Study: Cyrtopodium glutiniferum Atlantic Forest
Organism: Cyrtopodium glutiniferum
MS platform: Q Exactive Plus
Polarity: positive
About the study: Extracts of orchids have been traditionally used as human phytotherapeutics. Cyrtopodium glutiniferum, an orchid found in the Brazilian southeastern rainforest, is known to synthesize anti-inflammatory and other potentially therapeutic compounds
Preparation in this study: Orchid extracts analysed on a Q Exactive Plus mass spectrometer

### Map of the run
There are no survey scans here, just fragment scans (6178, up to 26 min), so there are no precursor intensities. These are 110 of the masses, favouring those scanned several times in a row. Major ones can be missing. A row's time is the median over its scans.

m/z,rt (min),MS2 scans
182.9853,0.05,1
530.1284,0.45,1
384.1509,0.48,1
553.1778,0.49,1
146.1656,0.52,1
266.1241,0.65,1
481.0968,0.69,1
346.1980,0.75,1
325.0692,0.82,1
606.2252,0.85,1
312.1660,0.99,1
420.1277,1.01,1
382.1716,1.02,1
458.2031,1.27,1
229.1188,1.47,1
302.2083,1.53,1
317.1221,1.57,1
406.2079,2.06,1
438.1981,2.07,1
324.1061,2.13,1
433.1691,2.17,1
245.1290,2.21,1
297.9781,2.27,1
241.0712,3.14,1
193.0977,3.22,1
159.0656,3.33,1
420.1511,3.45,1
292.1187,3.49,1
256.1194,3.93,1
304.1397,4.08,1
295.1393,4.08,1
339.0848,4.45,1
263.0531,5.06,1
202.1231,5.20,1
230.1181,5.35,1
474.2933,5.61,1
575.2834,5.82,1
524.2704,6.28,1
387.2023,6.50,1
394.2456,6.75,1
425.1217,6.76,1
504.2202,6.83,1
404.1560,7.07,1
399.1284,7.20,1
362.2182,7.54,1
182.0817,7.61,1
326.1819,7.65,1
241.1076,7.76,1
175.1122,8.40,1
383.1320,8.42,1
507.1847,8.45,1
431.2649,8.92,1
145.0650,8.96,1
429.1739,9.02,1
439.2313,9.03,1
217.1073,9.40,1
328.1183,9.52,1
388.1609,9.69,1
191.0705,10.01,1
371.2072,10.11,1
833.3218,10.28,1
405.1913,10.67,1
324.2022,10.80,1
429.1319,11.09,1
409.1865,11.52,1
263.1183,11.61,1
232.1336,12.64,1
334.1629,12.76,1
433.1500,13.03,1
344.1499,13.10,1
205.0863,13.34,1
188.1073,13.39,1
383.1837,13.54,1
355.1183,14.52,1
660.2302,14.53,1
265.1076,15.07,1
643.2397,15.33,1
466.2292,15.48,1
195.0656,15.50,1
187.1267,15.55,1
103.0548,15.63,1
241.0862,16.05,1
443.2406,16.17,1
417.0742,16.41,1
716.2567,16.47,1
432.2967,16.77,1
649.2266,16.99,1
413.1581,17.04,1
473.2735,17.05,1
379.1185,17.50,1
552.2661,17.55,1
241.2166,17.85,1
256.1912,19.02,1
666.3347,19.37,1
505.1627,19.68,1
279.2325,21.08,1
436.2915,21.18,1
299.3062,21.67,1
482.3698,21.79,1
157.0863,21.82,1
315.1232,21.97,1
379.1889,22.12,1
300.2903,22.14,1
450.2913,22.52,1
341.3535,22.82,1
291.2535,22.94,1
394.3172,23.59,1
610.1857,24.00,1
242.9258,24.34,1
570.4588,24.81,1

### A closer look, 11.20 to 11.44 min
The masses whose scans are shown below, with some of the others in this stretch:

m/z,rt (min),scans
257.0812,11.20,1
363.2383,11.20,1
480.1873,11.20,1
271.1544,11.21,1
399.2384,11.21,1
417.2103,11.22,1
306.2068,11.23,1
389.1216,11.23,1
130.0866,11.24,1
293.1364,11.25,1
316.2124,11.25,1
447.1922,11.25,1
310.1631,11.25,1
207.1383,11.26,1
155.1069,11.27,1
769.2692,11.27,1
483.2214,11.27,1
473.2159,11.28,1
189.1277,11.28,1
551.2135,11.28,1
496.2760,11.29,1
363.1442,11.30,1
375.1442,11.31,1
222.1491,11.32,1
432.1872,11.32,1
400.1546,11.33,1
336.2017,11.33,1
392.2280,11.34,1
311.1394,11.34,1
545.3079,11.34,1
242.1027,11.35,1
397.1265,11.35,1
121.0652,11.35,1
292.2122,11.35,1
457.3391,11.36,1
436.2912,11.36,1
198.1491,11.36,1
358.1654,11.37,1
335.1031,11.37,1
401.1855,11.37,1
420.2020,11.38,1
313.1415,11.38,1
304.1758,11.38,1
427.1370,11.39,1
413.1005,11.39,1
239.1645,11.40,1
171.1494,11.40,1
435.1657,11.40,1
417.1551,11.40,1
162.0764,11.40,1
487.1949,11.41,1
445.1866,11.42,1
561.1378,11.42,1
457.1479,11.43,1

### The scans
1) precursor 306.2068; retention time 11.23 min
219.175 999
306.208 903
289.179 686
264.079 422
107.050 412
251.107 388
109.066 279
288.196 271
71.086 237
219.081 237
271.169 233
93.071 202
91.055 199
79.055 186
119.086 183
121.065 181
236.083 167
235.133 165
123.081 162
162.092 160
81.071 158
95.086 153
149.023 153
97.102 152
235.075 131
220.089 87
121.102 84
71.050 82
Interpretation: Ion formula C18H28NO3+; adduct and structure open.
Peak formulas, by exact mass:
- 71.050 C4H7O+
- 71.086 C5H11+
- 79.055 C6H7+
- 81.071 C6H9+
- 91.055 C7H7+
- 93.071 C7H9+
- 95.086 C7H11+
- 97.102 C7H13+
- 107.050 C7H7O+ (C11H21NO2 lost)
- 109.066 C7H9O+ (C11H19NO2 lost)
- 119.086 C9H11+ (C9H17NO3 lost)
- 121.065 C8H9O+ (C10H19NO2 lost)
- 121.102 C9H13+ (C9H15NO3 lost)
- 123.081 C8H11O+ (C10H17NO2 lost)
- 149.023 C8H5O3+ (C10H23N lost)
- 162.092 C10H12NO+ (C8H16O2 lost)
- 219.175 C15H23O+ (C3H5NO2 lost)
- 235.133 C14H19O3+ (C4H9N lost)
- 288.196 C18H26NO2+ (H2O lost)
- 306.208 C18H28NO3+ (precursor)

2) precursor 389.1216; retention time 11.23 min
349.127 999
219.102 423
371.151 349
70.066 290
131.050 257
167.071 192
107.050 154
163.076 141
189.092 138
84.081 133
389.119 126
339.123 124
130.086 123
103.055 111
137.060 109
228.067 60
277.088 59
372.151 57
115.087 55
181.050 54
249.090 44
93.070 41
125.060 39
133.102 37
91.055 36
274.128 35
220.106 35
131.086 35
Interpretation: Fragments with one fitting formula: 115.087 C5H11N2O+, 107.050 C7H7O+, 103.055 C8H7+, 84.081 C5H10N+, 70.066 C4H8N+. Possible markers: 70.066 (proline immonium).

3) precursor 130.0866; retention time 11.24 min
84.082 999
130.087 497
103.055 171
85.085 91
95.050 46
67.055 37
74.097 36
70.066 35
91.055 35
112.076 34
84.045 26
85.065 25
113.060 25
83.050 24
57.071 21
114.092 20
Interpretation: Likely formula C6H11NO2 ([M+H]+, ion C6H12NO2+).
Peak formulas, by exact mass:
- 84.082 C5H10N+ (CH2O2 lost)
- 95.050 C6H7O+ (H2O + NH3 lost)
- 130.087 C6H12NO2+ (precursor)

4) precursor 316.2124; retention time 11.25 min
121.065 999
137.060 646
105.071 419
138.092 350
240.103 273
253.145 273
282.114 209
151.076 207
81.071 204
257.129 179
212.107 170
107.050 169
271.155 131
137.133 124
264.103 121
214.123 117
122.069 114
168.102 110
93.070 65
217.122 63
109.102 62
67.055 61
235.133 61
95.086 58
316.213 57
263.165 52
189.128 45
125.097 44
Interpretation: Precursor loses C2H7N to 271.155. Tentative formulas, best first: C16H30NO5+ 0.56. If right, neutral C16H29NO5, [M+H]+. Under C16H30NO5+: fragments: 271.155 C14H23O5+, 263.165 C16H23O3+, 253.145 C14H21O4+, 189.128 C13H17O+, 168.102 C9H14NO2+, 151.076 C9H11O2+, 138.092 C8H12NO+, 137.133 C10H17+, 137.060 C8H9O2+, 125.097 C8H13O+, 121.065 C8H9O+, 109.102 C8H13+, 107.050 C7H7O+, 105.071 C8H9+, 95.086 C7H11+, 93.070 C7H9+, 81.071 C6H9+, 67.055 C5H7+.

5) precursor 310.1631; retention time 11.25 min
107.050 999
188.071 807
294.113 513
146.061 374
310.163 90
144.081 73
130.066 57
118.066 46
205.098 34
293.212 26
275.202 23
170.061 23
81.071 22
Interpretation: Likely formula C14H25NO5 ([M+Na]+, ion C14H25NNaO5+). This ion alone may not settle the call.
Peak formulas, by exact mass:
- 107.050 C7H7O+
- 118.066 C8H8N+
- 130.066 C9H8N+
- 144.081 C10H10N+
- 146.061 C9H8NO+
- 310.163 C14H25NNaO5+ (precursor)

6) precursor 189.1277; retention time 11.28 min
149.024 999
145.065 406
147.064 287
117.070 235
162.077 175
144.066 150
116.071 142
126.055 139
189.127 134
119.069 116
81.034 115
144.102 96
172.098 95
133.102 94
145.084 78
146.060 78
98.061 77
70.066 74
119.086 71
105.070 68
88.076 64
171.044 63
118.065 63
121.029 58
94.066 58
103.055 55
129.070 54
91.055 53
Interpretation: Ion formula C13H17O+; adduct and structure open. This ion alone may not settle the call. Much of the strong signal is not assigned to this ion.

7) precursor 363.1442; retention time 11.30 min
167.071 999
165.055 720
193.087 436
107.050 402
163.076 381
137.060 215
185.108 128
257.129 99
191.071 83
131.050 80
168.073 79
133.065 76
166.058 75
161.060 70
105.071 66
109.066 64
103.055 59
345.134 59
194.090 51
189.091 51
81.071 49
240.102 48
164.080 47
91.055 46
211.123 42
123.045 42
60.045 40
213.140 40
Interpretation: Ion formula C19H23O7+; adduct and structure open.
Peak formulas, by exact mass:
- 81.071 C6H9+
- 91.055 C7H7+
- 103.055 C8H7+
- 105.071 C8H9+
- 107.050 C7H7O+
- 109.066 C7H9O+
- 123.045 C7H7O2+
- 131.050 C9H7O+
- 133.065 C9H9O+
- 137.060 C8H9O2+
- 161.060 C10H9O2+
- 163.076 C10H11O2+
- 165.055 C9H9O3+ (C10H14O4 lost)
- 167.071 C9H11O3+ (C10H12O4 lost)
- 189.091 C12H13O2+ (C7H10O5 lost)
- 191.071 C11H11O3+ (C8H12O4 lost)
- 193.087 C11H13O3+ (C8H10O4 lost)
- 345.134 C19H21O6+ (H2O lost)

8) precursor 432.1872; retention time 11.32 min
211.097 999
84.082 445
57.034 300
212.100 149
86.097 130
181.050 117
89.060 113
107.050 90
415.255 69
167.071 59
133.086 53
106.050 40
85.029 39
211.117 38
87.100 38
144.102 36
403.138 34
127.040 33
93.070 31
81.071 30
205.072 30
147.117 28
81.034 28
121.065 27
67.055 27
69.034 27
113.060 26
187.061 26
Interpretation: Ion formula C19H30NO10+; adduct and structure open.
Peak formulas, by exact mass:
- 57.034 C3H5O+
- 89.060 C4H9O2+
- 107.050 C7H7O+
- 133.086 C6H13O3+
- 167.071 C9H11O3+
- 181.050 C9H9O4+
- 211.097 C11H15O4+

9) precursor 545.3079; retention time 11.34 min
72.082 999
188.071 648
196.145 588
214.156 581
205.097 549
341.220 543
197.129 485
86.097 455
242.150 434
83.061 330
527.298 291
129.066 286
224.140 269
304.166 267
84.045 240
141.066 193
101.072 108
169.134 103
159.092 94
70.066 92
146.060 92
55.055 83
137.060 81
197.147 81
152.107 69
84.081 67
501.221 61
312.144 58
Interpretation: Fragments with one fitting formula: 169.134 C9H17N2O+, 159.092 C10H11N2+, 152.107 C9H14NO+, 141.066 C6H9N2O2+, 129.066 C5H9N2O2+, 101.072 C4H9N2O+, 86.097 C5H12N+, 84.081 C5H10N+, 84.045 C4H6NO+, 83.061 C4H7N2+, 72.082 C4H10N+, 70.066 C4H8N+. Possible markers: 86.097 (leucine or isoleucine immonium), 84.045 (glutamate or glutamine fragment).

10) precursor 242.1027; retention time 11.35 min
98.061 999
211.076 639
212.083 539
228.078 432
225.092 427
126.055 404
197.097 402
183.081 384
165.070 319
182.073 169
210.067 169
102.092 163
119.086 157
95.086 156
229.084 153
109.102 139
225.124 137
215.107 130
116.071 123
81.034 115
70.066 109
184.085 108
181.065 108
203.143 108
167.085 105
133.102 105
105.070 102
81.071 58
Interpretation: Tentative composition C11H16NO5+. Much of the strong signal is not assigned to this ion.

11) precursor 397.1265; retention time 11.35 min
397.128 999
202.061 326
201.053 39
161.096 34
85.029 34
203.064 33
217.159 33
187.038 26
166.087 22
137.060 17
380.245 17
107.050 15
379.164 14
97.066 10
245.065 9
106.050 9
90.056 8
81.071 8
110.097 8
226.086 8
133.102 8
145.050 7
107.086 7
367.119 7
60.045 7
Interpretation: Likely formula C20H22O7 ([M+Na]+, ion C20H22NaO7+).
Chance of each structure for C20H22O7 [M+Na]+:
- 0.18 COc1cc(C(=O)C(CO)Oc2ccc(C=CCO)cc2OC)ccc1O (in silico)
- 0.04 COc1cc(C2Oc3cc(C=CCO)cc(OC)c3OC2CO)ccc1O
- 0.78 not listed
Peak formulas, by exact mass:
- 85.029 C4H5O2+
- 107.050 C7H7O+
- 137.060 C8H9O2+
- 161.096 C11H13O+
- 187.038 C9H8NaO3+
- 201.053 C10H10NaO3+ (C10H12O4 lost)
- 202.061 C10H11NaO3+•
- 397.128 C20H22NaO7+ (precursor)

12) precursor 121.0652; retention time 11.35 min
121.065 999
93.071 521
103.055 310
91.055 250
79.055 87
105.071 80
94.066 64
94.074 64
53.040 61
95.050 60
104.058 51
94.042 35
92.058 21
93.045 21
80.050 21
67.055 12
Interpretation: Ion formula C8H9O+; adduct and structure open. Class: Benzene and substituted derivatives.
Peak formulas, by exact mass:
- 53.040 C4H5+ (C4H4O lost)
- 79.055 C6H7+ (C2H2O lost)
- 91.055 C7H7+ (CH2O lost)
- 93.071 C7H9+ (CO lost)
- 95.050 C6H7O+ (C2H2 lost)
- 103.055 C8H7+ (H2O lost)
- 121.065 C8H9O+ (precursor)

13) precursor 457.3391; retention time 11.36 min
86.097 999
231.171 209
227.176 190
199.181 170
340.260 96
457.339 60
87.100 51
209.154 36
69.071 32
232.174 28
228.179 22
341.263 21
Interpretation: Likely formula C23H44N4O5 ([M+H]+, ion C23H45N4O5+).
Peak formulas, by exact mass:
- 86.097 C5H12N+
- 199.181 C11H23N2O+
- 227.176 C12H23N2O2+
- 231.171 C11H23N2O3+
- 340.260 C18H34N3O3+ (C5H11NO2 lost)
- 457.339 C23H45N4O5+ (precursor)

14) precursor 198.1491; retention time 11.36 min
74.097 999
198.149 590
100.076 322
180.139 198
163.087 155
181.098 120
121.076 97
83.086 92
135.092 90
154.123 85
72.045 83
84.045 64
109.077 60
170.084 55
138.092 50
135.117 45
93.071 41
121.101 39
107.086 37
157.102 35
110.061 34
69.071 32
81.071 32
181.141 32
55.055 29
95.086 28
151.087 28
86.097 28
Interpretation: Ion formula C11H20NO2+; adduct and structure open.
Peak formulas, by exact mass:
- 72.045 C3H6NO+ (C8H14O lost)
- 74.097 C4H12N+ (C7H8O2 lost)
- 83.086 C6H11+ (C5H9NO2 lost)
- 84.045 C4H6NO+ (C7H14O lost)
- 93.071 C7H9+ (C4H11NO2 lost)
- 100.076 C5H10NO+ (C6H10O lost)
- 135.117 C10H15+ (CH5NO2 lost)
- 138.092 C8H12NO+ (C3H8O lost)
- 154.123 C9H16NO+ (C2H4O lost)
- 180.139 C11H18NO+ (H2O lost)
- 198.149 C11H20NO2+ (precursor)

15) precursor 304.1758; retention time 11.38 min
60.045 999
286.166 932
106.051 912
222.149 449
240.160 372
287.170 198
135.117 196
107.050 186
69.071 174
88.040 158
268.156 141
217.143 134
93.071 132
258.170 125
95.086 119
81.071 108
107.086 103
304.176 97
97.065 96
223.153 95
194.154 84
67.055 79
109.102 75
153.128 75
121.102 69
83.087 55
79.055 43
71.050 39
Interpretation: Likely formula C14H25NO6 ([M+H]+, ion C14H26NO6+).
Chance of each structure for C14H25NO6 [M+H]+:
- 0.21 O=C(O)CCCCCCCCCC(=O)NC(CO)C(=O)O (in silico)
- 0.79 not listed
Peak formulas, by exact mass:
- 60.045 C2H6NO+
- 67.055 C5H7+
- 69.071 C5H9+
- 79.055 C6H7+
- 81.071 C6H9+
- 83.087 C6H11+
- 88.040 C3H6NO2+
- 93.071 C7H9+
- 95.086 C7H11+
- 97.065 C6H9O+
- 106.051 C3H8NO3+ (C11H18O3 lost)
- 107.050 C7H7O+
- 107.086 C8H11+ (C6H15NO6 lost)
- 109.102 C8H13+ (C6H13NO6 lost)
- 121.102 C9H13+ (C5H13NO6 lost)
- 135.117 C10H15+ (C4H11NO6 lost)
- 153.128 C10H17O+ (C4H9NO5 lost)
- 222.149 C13H20NO2+
- 240.160 C13H22NO3+ (CH2O2 + H2O lost)
- 268.156 C14H22NO4+ (2 H2O lost)
- 286.166 C14H24NO5+ (H2O lost)
- 304.176 C14H26NO6+ (precursor)

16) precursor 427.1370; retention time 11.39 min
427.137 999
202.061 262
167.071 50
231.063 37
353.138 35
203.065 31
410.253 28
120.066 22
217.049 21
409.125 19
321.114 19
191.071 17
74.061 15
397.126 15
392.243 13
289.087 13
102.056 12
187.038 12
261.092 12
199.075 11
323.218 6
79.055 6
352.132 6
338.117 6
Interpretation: Likely formula C21H24O8 ([M+Na]+, ion C21H24NaO8+).
Chance of each structure for C21H24O8 [M+Na]+:
- 0.16 COc1cc(C=CCO)ccc1OC(CO)C(=O)c1cc(OC)c(O)c(OC)c1 (in silico)
- 0.03 Nitidanin, COc1cc(C2Oc3cc(C=CCO)cc(OC)c3OC2CO)cc(OC)c1O
- 0.81 not listed
Peak formulas, by exact mass:
- 167.071 C9H11O3+
- 187.038 C9H8NaO3+
- 191.071 C11H11O3+
- 202.061 C10H11NaO3+•
- 217.049 C10H10NaO4+
- 231.063 C11H12NaO4+ (C10H12O4 lost)
- 261.092 C18H13O2+
- 289.087 C19H13O3+
- 321.114 C20H17O4+
- 353.138 C19H22NaO5+ (C2H2O3 lost)
- 427.137 C21H24NaO8+ (precursor)

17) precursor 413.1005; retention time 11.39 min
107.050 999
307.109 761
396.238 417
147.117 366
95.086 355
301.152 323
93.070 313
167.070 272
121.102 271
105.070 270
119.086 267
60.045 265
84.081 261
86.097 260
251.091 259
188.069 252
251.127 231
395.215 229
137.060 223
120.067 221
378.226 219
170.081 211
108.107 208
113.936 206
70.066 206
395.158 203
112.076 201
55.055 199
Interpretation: Appears at about the same time as scan 11, and together they fit one molecule, C20H22O7, as [M+Na]+ there and [M+K]+ here. Without that clue: Fragments with one fitting formula: 147.117 C11H15+, 121.102 C9H13+, 120.067 C4H10NO3+, 119.086 C9H11+, 112.076 C6H10NO+, 107.050 C7H7O+, 105.070 C8H9+, 95.086 C7H11+, 93.070 C7H9+, 86.097 C5H12N+, 84.081 C5H10N+, 55.055 C4H7+. Possible markers: 86.097 (leucine or isoleucine immonium), 84.081 (lysine or pipecolate immonium).

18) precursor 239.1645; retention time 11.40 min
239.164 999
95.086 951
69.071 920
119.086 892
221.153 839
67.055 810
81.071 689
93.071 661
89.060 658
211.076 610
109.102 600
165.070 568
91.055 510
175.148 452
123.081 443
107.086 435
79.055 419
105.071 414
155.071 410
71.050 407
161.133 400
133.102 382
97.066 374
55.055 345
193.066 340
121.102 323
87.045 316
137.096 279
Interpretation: Ion formula C14H23O3+; adduct and structure open.
Peak formulas, by exact mass:
- 55.055 C4H7+ (C10H16O3 lost)
- 67.055 C5H7+ (C9H16O3 lost)
- 69.071 C5H9+ (C9H14O3 lost)
- 71.050 C4H7O+ (C10H16O2 lost)
- 79.055 C6H7+ (C8H16O3 lost)
- 81.071 C6H9+ (C8H14O3 lost)
- 87.045 C4H7O2+ (C10H16O lost)
- 91.055 C7H7+ (C7H16O3 lost)
- 93.071 C7H9+ (C7H14O3 lost)
- 95.086 C7H11+ (C7H12O3 lost)
- 97.066 C6H9O+ (C8H14O2 lost)
- 105.071 C8H9+ (C6H14O3 lost)
- 107.086 C8H11+ (C6H12O3 lost)
- 109.102 C8H13+ (C6H10O3 lost)
- 119.086 C9H11+ (C5H12O3 lost)
- 121.102 C9H13+ (C5H10O3 lost)
- 123.081 C8H11O+ (C6H12O2 lost)
- 133.102 C10H13+ (C4H10O3 lost)
- 137.096 C9H13O+ (C5H10O2 lost)
- 155.071 C8H11O3+ (C6H12 lost)
- 161.133 C12H17+ (C2H6O3 lost)
- 175.148 C13H19+ (CH2O2 + H2O lost)
- 239.164 C14H23O3+ (precursor)

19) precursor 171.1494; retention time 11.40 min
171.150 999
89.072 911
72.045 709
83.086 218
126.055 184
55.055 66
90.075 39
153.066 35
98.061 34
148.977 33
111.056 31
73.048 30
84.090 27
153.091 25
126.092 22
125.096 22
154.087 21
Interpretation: Likely formula C9H18N2O ([M+H]+, ion C9H19N2O+).
Chance of each structure for C9H18N2O [M+H]+:
- 0.20 3-Cyclohexyl-1,1-dimethylurea, CN(C)C(=O)NC1CCCCC1
- 0.80 not listed
Peak formulas, by exact mass:
- 55.055 C4H7+ (C5H12N2O lost)
- 72.045 C3H6NO+ (C6H13N lost)
- 83.086 C6H11+ (C3H8N2O lost)
- 89.072 C3H9N2O+ (C6H10 lost)
- 171.150 C9H19N2O+ (precursor)

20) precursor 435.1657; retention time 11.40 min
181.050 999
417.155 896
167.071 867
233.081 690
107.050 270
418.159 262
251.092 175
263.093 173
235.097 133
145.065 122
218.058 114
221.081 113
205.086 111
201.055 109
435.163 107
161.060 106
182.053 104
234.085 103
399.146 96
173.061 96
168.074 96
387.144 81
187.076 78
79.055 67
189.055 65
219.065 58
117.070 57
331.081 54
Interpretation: Tentatively Ciwujiatone, COc1cc(C(=O)C2COC(c3cc(OC)c(O)c(OC)c3)C2CO)cc(OC)c1O or a related isomer (C22H26O9, [M+H]+). Class: Furanoid lignans.
Chance of each structure for C22H26O9 [M+H]+:
- 0.44 Ciwujiatone, COc1cc(C(=O)C2COC(c3cc(OC)c(O)c(OC)c3)C2CO)cc(OC)c1O
- 0.03 COc1cc(C2OCC3C2COC3(O)c2cc(OC)c(O)c(OC)c2)cc(OC)c1O (in silico)
- 0.53 not listed
Peak formulas, by exact mass:
- 79.055 C6H7+
- 107.050 C7H7O+
- 117.070 C9H9+
- 145.065 C10H9O+
- 161.060 C10H9O2+
- 167.071 C9H11O3+
- 173.061 C11H9O2+
- 181.050 C9H9O4+
- 187.076 C12H11O2+
- 189.055 C11H9O3+
- 201.055 C12H9O3+
- 205.086 C12H13O3+
- 218.058 C12H10O4+•
- 221.081 C12H13O4+
- 233.081 C13H13O4+
- 235.097 C13H15O4+
- 263.093 C14H15O5+ (C8H12O4 lost)
- 399.146 C22H23O7+ (2 H2O lost)
- 417.155 C22H25O8+ (H2O lost)
- 435.163 C22H27O9+ (precursor)

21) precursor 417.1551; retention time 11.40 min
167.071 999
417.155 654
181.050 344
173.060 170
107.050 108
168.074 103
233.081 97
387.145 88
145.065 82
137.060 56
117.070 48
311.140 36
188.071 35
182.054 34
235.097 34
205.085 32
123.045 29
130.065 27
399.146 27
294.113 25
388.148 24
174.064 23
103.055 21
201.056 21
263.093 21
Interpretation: Comes out with scan 20, and together they fit one molecule, C22H26O9, as [M+H]+ there and [M+H-H2O]+ here. That would make the ion C22H25O8+.
Chance of each structure for C22H26O9 [M+H-H2O]+:
- 0.34 Ciwujiatone, COc1cc(C(=O)C2COC(c3cc(OC)c(O)c(OC)c3)C2CO)cc(OC)c1O
- 0.66 not listed
Peak formulas, by exact mass:
- 107.050 C7H7O+
- 117.070 C9H9+
- 137.060 C8H9O2+
- 145.065 C10H9O+
- 167.071 C9H11O3+
- 173.060 C11H9O2+
- 181.050 C9H9O4+
- 233.081 C13H13O4+ (C9H12O4 lost)
- 387.145 C21H23O7+ (CH2O lost)
- 417.155 C22H25O8+ (precursor)

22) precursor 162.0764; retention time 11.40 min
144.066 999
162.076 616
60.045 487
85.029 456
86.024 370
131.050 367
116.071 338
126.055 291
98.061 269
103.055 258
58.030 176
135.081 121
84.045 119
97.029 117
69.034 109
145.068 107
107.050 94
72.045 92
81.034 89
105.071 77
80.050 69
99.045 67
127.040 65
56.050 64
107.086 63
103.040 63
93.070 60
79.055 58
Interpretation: Ion formula C6H12NO4+; adduct and structure open.
Chance of each structure:
- 0.11 2-amino-3,4,5,6-tetrahydroxyhexanal, NC(C=O)C(O)C(O)C(O)CO as [M+H-H2O]+
- 0.05 Glucosamine, NC1C(O)OC(CO)C(O)C1O as [M+H-H2O]+
- 0.03 3-amino-2,3-dideoxy-scyllo-inosose, NC1CC(=O)C(O)C(O)C1O as [M+H]+
- 0.81 not listed
Peak formulas, by exact mass:
- 56.050 C3H6N+ (C3H6O4 lost)
- 58.030 C2H4NO+ (C4H8O3 lost)
- 60.045 C2H6NO+ (C4H6O3 lost)
- 69.034 C4H5O+ (C2H7NO3 lost)
- 72.045 C3H6NO+ (C3H6O3 lost)
- 80.050 C5H6N+
- 81.034 C5H5O+
- 84.045 C4H6NO+ (C2H6O3 lost)
- 85.029 C4H5O2+ (C2H7NO2 lost)
- 86.024 C3H4NO2+ (C3H8O2 lost)
- 97.029 C5H5O2+
- 98.061 C5H8NO+ (CH2O2 + H2O lost)
- 99.045 C5H7O2+ (CH5NO2 lost)
- 103.040 C4H7O3+ (C2H5NO lost)
- 116.071 C5H10NO2+ (CH2O2 lost)
- 126.055 C6H8NO2+ (2 H2O lost)
- 127.040 C6H7O3+ (H2O + NH3 lost)
- 144.066 C6H10NO3+ (H2O lost)
- 162.076 C6H12NO4+ (precursor)

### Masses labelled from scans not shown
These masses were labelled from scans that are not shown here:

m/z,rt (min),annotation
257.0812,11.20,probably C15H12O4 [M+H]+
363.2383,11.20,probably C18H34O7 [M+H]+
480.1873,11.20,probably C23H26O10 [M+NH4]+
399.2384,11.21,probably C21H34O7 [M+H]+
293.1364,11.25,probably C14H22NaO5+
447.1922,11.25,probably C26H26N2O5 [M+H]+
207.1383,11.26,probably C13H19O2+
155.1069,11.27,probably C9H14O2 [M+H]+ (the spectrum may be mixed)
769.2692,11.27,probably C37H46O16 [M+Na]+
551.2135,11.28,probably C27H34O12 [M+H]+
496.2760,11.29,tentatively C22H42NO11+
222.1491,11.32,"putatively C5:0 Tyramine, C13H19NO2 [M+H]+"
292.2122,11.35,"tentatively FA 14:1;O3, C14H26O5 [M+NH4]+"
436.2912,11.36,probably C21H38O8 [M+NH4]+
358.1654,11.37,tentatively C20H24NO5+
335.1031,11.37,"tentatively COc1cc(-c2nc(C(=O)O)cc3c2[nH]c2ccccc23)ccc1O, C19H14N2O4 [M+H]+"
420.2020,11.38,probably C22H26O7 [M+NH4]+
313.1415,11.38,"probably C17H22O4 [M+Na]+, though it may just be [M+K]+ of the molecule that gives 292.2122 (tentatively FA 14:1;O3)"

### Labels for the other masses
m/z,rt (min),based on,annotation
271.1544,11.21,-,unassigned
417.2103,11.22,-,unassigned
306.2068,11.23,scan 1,C18H28NO3+
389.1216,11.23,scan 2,unassigned
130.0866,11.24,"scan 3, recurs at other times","probably C6H11NO2 [M+H]+ (perhaps background, or a peak's tail)"
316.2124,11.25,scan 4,unassigned
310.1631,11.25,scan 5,probably C14H25NO5 [M+Na]+
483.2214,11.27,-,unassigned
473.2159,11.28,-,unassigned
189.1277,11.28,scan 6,probably C13H17O+ (the spectrum may be mixed)
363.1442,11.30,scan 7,C19H23O7+
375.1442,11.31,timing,probably [M+H]+ of the molecule that gives 397.1265 (C20H22O7)
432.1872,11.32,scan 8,C19H30NO10+
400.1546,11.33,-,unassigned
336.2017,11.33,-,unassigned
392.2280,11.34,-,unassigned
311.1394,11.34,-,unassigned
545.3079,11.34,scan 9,unassigned
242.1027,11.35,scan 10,tentatively C11H16NO5+ (the spectrum may be mixed)
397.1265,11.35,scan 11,probably C20H22O7 [M+Na]+
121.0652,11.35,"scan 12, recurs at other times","C8H9O+ (perhaps background, or a peak's tail)"
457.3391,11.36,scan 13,probably C23H44N4O5 [M+H]+
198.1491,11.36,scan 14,C11H20NO2+
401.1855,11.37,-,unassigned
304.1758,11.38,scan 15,probably C14H25NO6 [M+H]+
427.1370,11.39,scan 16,probably C21H24O8 [M+Na]+
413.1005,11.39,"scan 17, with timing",probably [M+K]+ of the molecule that gives 397.1265 (C20H22O7)
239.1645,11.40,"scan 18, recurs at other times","C14H23O3+ (perhaps background, or a peak's tail)"
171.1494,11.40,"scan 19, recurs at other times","probably C9H18N2O [M+H]+ (perhaps background, or a peak's tail)"
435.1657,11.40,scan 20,"tentatively Ciwujiatone or an isomer, C22H26O9 [M+H]+"
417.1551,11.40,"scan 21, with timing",probably [M+H-H2O]+ of the molecule that gives 435.1657 (tentatively Ciwujiatone or an isomer)
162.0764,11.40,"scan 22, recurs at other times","C6H12NO4+ (perhaps background, or a peak's tail)"
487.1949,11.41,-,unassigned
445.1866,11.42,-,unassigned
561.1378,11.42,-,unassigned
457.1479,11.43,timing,probably [M+Na]+ of the molecule that gives 435.1657 (tentatively Ciwujiatone or an isomer)

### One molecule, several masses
- At 11.35 min, 3 masses probably come from one molecule, C20H22O7: 397.1265 [M+Na]+, 375.1442 [M+H]+ and 413.1005 [M+K]+.
- At 11.40 min, 3 masses probably come from one molecule, tentatively Ciwujiatone or an isomer (C22H26O9): 435.1657 [M+H]+, 457.1479 [M+Na]+ and 417.1551 [M+H-H2O]+.